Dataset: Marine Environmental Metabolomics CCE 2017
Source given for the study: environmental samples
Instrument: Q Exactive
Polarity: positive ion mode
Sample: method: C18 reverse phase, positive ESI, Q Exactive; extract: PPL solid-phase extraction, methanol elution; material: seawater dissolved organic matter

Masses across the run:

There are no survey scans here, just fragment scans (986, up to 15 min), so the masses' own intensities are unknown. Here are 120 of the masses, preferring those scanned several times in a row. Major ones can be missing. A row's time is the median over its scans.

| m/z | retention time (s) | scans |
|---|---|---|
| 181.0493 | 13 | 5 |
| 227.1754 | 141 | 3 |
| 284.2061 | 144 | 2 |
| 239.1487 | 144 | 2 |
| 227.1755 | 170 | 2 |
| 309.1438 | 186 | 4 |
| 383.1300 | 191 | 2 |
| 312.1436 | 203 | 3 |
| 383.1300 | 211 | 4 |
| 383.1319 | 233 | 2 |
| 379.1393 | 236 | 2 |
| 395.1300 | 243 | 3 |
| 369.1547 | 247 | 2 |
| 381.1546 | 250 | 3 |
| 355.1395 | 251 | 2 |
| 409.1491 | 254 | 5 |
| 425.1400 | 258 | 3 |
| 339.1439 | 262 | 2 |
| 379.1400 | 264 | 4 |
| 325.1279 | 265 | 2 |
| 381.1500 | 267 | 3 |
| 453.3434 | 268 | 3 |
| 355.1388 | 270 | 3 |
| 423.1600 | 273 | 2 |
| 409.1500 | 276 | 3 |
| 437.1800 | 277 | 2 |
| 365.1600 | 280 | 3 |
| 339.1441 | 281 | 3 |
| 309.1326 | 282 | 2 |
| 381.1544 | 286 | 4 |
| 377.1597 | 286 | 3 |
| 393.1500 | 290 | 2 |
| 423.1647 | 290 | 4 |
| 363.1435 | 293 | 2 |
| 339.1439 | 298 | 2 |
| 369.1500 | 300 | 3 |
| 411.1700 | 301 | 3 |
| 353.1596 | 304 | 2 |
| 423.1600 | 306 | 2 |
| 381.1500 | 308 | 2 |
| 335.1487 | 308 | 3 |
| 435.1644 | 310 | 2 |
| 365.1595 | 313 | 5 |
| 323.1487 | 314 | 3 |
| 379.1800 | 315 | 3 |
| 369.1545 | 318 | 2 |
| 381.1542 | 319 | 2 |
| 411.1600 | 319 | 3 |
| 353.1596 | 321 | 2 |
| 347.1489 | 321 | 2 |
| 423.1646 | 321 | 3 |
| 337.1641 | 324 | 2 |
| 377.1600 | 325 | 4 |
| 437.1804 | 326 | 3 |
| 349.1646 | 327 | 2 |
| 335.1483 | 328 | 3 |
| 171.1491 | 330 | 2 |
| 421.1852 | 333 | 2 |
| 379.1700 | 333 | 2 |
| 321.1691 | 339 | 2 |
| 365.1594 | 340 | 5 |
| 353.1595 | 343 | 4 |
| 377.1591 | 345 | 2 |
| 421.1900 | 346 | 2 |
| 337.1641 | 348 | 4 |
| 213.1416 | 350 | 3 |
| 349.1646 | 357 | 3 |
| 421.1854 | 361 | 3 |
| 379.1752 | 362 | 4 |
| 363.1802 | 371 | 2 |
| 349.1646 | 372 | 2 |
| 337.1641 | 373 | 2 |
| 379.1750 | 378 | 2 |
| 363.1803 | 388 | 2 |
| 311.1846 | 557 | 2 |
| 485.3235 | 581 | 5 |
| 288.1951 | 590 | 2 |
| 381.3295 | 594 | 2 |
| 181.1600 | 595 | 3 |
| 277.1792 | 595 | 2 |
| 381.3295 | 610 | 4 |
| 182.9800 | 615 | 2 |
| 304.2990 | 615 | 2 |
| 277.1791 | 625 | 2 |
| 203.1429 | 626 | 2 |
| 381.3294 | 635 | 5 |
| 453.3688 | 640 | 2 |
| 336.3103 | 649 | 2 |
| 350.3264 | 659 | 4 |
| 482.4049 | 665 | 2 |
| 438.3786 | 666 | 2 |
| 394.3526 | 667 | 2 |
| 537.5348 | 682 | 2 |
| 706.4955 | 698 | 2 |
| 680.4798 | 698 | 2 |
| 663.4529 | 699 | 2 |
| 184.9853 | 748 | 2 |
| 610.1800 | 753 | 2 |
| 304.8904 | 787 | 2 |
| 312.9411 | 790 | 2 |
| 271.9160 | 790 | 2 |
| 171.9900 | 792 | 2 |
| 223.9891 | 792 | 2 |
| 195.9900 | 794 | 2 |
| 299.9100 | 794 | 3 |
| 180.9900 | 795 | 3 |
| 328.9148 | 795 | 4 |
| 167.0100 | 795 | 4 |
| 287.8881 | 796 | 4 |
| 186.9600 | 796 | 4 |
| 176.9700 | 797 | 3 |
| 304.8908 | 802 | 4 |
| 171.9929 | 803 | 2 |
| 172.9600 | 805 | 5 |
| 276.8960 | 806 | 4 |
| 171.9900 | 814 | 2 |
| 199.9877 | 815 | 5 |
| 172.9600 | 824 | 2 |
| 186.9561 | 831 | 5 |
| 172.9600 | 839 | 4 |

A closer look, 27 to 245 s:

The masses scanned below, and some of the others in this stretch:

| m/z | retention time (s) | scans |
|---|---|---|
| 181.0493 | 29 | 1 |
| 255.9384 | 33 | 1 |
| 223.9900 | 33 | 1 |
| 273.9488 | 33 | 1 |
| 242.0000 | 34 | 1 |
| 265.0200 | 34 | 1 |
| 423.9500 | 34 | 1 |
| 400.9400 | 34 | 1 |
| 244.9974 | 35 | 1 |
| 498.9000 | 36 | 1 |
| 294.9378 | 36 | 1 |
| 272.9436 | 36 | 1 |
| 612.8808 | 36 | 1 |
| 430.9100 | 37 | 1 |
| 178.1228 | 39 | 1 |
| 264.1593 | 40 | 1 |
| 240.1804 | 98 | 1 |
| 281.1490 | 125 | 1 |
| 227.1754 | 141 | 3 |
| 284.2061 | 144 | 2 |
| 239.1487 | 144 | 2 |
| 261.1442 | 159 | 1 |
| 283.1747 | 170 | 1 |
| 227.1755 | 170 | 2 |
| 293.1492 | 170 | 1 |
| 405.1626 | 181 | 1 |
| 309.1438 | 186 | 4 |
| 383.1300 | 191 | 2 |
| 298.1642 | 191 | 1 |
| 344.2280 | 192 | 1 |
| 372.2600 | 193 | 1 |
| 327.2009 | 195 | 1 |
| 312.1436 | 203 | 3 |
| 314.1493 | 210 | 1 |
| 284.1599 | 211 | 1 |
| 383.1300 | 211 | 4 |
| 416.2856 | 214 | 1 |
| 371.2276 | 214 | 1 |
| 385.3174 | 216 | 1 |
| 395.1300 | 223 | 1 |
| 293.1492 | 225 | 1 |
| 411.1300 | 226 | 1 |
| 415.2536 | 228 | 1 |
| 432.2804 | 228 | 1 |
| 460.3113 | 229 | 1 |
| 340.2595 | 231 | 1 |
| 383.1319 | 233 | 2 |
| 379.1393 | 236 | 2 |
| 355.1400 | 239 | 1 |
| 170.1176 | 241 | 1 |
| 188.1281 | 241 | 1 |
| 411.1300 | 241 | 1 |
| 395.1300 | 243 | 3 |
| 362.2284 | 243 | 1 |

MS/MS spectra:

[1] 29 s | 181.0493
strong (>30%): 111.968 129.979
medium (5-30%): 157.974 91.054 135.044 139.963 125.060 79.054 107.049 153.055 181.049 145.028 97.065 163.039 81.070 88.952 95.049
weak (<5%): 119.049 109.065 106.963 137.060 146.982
Ion formula C9H9O4+; adduct and structure open. Some main peaks are unassigned, so the spectrum may be mixed.

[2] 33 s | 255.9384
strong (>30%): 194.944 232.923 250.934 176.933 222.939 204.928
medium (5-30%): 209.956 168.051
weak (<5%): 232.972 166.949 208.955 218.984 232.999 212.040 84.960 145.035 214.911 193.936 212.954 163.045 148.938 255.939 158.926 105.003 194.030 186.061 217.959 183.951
Reads as inorganic or metal-containing ion.

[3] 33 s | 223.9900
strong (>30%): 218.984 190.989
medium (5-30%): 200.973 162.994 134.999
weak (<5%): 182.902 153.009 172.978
Reads as metal adduct ion.

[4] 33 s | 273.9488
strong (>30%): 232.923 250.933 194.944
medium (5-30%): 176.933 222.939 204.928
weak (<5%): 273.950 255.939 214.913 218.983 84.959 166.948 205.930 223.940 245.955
Reads as inorganic or metal-containing ion.

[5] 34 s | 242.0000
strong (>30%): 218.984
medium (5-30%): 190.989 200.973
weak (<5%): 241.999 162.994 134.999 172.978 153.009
Reads as inorganic or metal-containing ion.

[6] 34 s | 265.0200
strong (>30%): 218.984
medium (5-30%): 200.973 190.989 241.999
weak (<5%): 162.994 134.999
Reads as inorganic or metal-containing ion.

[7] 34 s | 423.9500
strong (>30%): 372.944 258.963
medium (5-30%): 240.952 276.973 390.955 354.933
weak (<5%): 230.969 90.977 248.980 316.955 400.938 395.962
Reads as inorganic or metal-containing ion.

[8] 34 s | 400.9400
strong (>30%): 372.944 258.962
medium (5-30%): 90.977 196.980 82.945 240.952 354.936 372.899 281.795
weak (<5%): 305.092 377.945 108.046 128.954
Reads as inorganic or metal-containing ion.

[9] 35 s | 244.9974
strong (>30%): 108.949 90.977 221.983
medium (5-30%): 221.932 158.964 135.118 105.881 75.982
Reads as inorganic or metal-containing ion.

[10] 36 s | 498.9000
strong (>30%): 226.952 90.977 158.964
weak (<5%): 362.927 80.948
Reads as salt cluster ion.

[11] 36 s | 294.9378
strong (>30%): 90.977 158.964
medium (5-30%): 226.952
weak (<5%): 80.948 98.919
Reads as salt cluster ion.

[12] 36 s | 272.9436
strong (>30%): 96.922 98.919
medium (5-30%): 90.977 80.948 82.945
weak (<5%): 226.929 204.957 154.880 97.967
Reads as inorganic or metal-containing ion.

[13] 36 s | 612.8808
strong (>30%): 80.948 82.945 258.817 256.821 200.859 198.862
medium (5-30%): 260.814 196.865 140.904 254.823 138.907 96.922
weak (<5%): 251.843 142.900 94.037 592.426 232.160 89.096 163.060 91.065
Reads as inorganic or metal-containing ion.

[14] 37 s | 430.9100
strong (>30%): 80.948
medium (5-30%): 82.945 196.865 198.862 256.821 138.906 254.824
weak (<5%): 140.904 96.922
Reads as salt cluster ion.

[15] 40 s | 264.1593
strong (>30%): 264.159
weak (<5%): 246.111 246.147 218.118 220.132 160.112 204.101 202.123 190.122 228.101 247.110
Ion formula C15H22NO3+; adduct and structure open.

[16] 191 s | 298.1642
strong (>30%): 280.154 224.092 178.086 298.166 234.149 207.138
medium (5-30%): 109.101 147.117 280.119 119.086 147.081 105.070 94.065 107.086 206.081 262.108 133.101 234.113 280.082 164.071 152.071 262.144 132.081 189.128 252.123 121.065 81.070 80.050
Ion formula C15H24NO5+; adduct and structure open.
Peaks:
80.050 C5H6N+
81.070 C6H9+
94.065 C6H8N+
105.070 C8H9+
107.086 C8H11+
109.101 C8H13+
119.086 C9H11+
121.065 C8H9O+
132.081 C9H10N+
133.101 C10H13+
147.081 C10H11O+
147.117 C11H15+
152.071 C8H10NO2+
164.071 C9H10NO2+
178.086 C10H12NO2+
189.128 C13H17O+
207.138 C13H19O2+ loss of C2H5NO3
224.092 C11H14NO4+ loss of C4H10O
234.113 C13H16NO3+
234.149 C14H20NO2+ loss of CH2O2 + H2O
252.123 C13H18NO4+ loss of C2H6O
262.144 C15H20NO3+ loss of 2 H2O
280.154 C15H22NO4+ loss of H2O
298.166 precursor

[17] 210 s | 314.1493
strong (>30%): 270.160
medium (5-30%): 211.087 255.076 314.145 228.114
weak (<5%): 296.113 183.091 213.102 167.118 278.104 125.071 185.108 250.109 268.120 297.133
Ion C17H20N3O3+, likely [M+H]+ of C17H19N3O3; structure open.
Peaks:
211.087 C13H11N2O+
228.114 C13H14N3O+ loss of C4H6O2
255.076 C14H11N2O3+ loss of C3H9N
270.160 C16H20N3O+ loss of CO2

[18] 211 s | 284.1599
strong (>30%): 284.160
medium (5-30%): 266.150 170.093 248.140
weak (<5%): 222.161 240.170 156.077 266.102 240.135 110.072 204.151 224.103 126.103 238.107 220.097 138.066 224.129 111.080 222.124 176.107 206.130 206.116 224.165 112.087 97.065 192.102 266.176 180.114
Ion formula probably C13H22N3O4+.
Peaks:
110.072 C5H8N3+
111.080 C7H11O+
112.087 C5H10N3+
126.103 C6H12N3+
138.066 C6H8N3O+
156.077 C6H10N3O2+
170.093 C7H12N3O2+
176.107 C11H14NO+
204.151 C12H18N3+ loss of CH4O4
220.097 C12H14NO3+
222.124 C11H16N3O2+ loss of C2H6O2
222.161 C12H20N3O+ loss of CH2O3
224.103 C10H14N3O3+ loss of C3H8O
224.129 C12H18NO3+ loss of CH4N2O
238.107 C12H16NO4+ loss of CH6N2
240.135 C11H18N3O3+ loss of C2H4O
240.170 C12H22N3O2+ loss of CO2
248.140 C13H18N3O2+ loss of 2 H2O
266.150 C13H20N3O3+ loss of H2O
284.160 precursor

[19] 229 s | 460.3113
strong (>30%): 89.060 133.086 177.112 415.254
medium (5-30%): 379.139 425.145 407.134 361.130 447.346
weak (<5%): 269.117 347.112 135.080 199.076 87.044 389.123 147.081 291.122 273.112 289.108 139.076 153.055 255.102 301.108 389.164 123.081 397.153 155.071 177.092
Ion C20H46NO10+, likely [M+NH4]+ of C20H42O10; structure open. Likely class: Organooxygen compounds.
Peaks:
87.044 C4H7O2+
89.060 C4H9O2+
133.086 C6H13O3+
135.080 C9H11O+
177.112 C8H17O4+
199.076 C13H11O2+
415.254 C18H39O10+ loss of C2H7N

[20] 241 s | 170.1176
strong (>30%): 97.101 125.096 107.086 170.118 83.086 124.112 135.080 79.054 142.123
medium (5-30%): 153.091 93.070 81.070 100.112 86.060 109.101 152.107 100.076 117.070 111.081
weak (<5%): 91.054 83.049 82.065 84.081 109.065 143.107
Ion formula C9H16NO2+; adduct and structure open.
Peaks:
79.054 C6H7+ loss of C3H9NO2
81.070 C6H9+ loss of C3H7NO2
83.086 C6H11+ loss of C3H5NO2
86.060 C4H8NO+ loss of C5H8O
93.070 C7H9+ loss of C2H7NO2
97.101 C7H13+ loss of C2H3NO2
100.076 C5H10NO+ loss of C4H6O
100.112 C6H14N+ loss of C3H2O2
107.086 C8H11+ loss of CH5NO2
109.101 C8H13+ loss of CH3NO2
111.081 C7H11O+ loss of C2H5NO
117.070 C9H9+ loss of 2 H2O + NH3
124.112 C8H14N+ loss of CH2O2
125.096 C8H13O+ loss of CH3NO
135.080 C9H11O+ loss of H2O + NH3
142.123 C8H16NO+ loss of CO
152.107 C9H14NO+ loss of H2O
153.091 C9H13O2+ loss of NH3
170.118 precursor

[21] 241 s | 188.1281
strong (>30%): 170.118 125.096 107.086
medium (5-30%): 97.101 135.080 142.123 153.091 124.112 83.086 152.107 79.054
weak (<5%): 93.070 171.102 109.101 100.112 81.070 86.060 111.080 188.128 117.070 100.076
[M+H]+ of C9H17NO3; best candidate, uncertain: 9-amino-9-oxononanoic acid, NC(=O)CCCCCCCC(=O)O. Likely class: Fatty Acyls.
Possible structures for C9H17NO3 [M+H]+ (probability):
9-amino-9-oxononanoic acid, NC(=O)CCCCCCCC(=O)O (53%)
8-amino-7-oxononanoic acid, CC(N)C(=O)CCCCCC(=O)O (7%)
8-amino-2-methyl-8-oxooctanoic acid, CC(CCCCCC(N)=O)C(=O)O (5%)
not listed (35%)
Peaks:
79.054 C6H7+
83.086 C6H11+
93.070 C7H9+
97.101 C7H13+ loss of C2H5NO3
107.086 C8H11+
124.112 C8H14N+ loss of CH2O2 + H2O
125.096 C8H13O+ loss of CH5NO2
135.080 C9H11O+ loss of 2 H2O + NH3
142.123 C8H16NO+ loss of CH2O2
152.107 C9H14NO+ loss of 2 H2O
153.091 C9H13O2+ loss of H2O + NH3
170.118 C9H16NO2+ loss of H2O
188.128 precursor

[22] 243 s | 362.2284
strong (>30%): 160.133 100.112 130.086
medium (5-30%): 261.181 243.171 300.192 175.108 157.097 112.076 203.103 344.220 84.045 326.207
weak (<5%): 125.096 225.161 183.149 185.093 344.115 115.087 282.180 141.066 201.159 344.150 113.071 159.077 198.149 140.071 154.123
Ion C16H32N3O6+, likely [M+H]+ of C16H31N3O6; structure open. Likely class: Carboxylic acids and derivatives.
Peaks:
84.045 C4H6NO+
100.112 C6H14N+
112.076 C6H10NO+
125.096 C8H13O+
130.086 C6H12NO2+
157.097 C7H13N2O2+
160.133 C8H18NO2+
175.108 C7H15N2O3+
203.103 C8H15N2O4+
225.161 C12H21N2O2+
243.171 C12H23N2O3+
261.181 C12H25N2O4+
300.192 C14H26N3O4+ loss of C2H6O2
326.207 C16H28N3O4+ loss of 2 H2O
344.220 C16H30N3O5+ loss of H2O

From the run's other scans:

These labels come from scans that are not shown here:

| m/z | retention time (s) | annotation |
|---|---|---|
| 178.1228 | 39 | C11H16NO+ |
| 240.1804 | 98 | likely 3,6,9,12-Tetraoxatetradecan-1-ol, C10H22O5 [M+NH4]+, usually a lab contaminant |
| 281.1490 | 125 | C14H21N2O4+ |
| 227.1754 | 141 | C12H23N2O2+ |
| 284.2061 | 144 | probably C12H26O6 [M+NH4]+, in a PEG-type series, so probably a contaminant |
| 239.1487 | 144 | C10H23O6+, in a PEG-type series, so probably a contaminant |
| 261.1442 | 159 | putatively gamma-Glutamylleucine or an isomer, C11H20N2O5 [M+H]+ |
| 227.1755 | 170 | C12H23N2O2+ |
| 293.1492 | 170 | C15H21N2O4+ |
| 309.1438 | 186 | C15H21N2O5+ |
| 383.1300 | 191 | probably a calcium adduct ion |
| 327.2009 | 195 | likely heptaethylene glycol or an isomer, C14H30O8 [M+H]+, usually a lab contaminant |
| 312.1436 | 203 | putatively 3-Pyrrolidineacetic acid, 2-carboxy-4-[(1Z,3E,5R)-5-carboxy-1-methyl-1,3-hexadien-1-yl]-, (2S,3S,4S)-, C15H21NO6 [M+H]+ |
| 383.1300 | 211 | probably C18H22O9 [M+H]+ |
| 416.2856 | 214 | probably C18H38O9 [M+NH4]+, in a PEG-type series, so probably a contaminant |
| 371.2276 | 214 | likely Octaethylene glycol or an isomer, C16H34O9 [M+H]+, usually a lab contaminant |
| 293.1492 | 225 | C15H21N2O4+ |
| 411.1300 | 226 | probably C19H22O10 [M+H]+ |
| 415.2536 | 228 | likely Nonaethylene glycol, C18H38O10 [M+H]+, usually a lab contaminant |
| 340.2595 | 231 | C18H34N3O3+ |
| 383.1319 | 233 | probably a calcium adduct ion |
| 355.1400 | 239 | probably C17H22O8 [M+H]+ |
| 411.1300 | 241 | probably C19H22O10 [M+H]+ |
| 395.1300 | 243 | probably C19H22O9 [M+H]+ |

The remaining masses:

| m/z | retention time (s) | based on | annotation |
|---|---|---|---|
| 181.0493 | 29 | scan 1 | probably C9H9O4+ (the spectrum may be mixed) |
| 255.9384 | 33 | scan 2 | probably an inorganic or metal-containing ion |
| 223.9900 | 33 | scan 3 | probably a metal adduct ion |
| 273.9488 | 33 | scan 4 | probably an inorganic or metal-containing ion |
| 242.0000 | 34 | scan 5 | probably an inorganic or metal-containing ion |
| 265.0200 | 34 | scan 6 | probably an inorganic or metal-containing ion |
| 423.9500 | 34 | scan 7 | probably an inorganic or metal-containing ion |
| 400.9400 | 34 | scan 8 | probably an inorganic or metal-containing ion |
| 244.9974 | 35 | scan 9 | probably an inorganic or metal-containing ion |
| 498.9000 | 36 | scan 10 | probably a salt cluster ion |
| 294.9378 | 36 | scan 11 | probably a salt cluster ion |
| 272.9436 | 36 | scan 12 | probably an inorganic or metal-containing ion |
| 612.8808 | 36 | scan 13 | probably an inorganic or metal-containing ion |
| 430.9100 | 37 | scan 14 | probably a salt cluster ion |
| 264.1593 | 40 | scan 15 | probably C15H22NO3+ |
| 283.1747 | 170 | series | probably a PEG-type polymer or detergent, one of a series 44.026 Da apart in neutral mass |
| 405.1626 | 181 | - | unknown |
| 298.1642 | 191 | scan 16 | C15H24NO5+ |
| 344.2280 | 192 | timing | probably [M+NH4]+ of the molecule that gives 327.2009 (likely heptaethylene glycol or an isomer), usually a lab contaminant |
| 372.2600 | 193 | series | probably a PEG-type polymer or detergent, one of a series 44.026 Da apart in neutral mass |
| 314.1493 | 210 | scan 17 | probably C17H19N3O3 [M+H]+ |
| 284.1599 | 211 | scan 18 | tentatively C13H22N3O4+ |
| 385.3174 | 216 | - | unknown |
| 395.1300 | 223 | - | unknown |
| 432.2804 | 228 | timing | probably [M+NH4]+ of the molecule that gives 415.2536 (likely Nonaethylene glycol), usually a lab contaminant |
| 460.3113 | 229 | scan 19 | probably C20H42O10 [M+NH4]+, in a PEG-type series, so probably a contaminant |
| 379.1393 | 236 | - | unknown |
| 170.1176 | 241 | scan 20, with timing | probably [M+H-H2O]+ of the molecule that gives 188.1281 (tentatively 9-amino-9-oxononanoic acid) |
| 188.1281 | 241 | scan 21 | tentatively 9-amino-9-oxononanoic acid, C9H17NO3 [M+H]+ |
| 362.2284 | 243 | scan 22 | probably C16H31N3O6 [M+H]+ |

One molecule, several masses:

- At 195 s, 2 masses probably come from one molecule, likely heptaethylene glycol or an isomer (C14H30O8), usually a lab contaminant: 327.2009 [M+H]+ and 344.2280 [M+NH4]+.
- At 228 s, 2 masses probably come from one molecule, likely Nonaethylene glycol (C18H38O10), usually a lab contaminant: 415.2536 [M+H]+ and 432.2804 [M+NH4]+.
- At 241 s, 2 masses probably come from one molecule, tentatively 9-amino-9-oxononanoic acid (C9H17NO3): 188.1281 [M+H]+ and 170.1176 [M+H-H2O]+.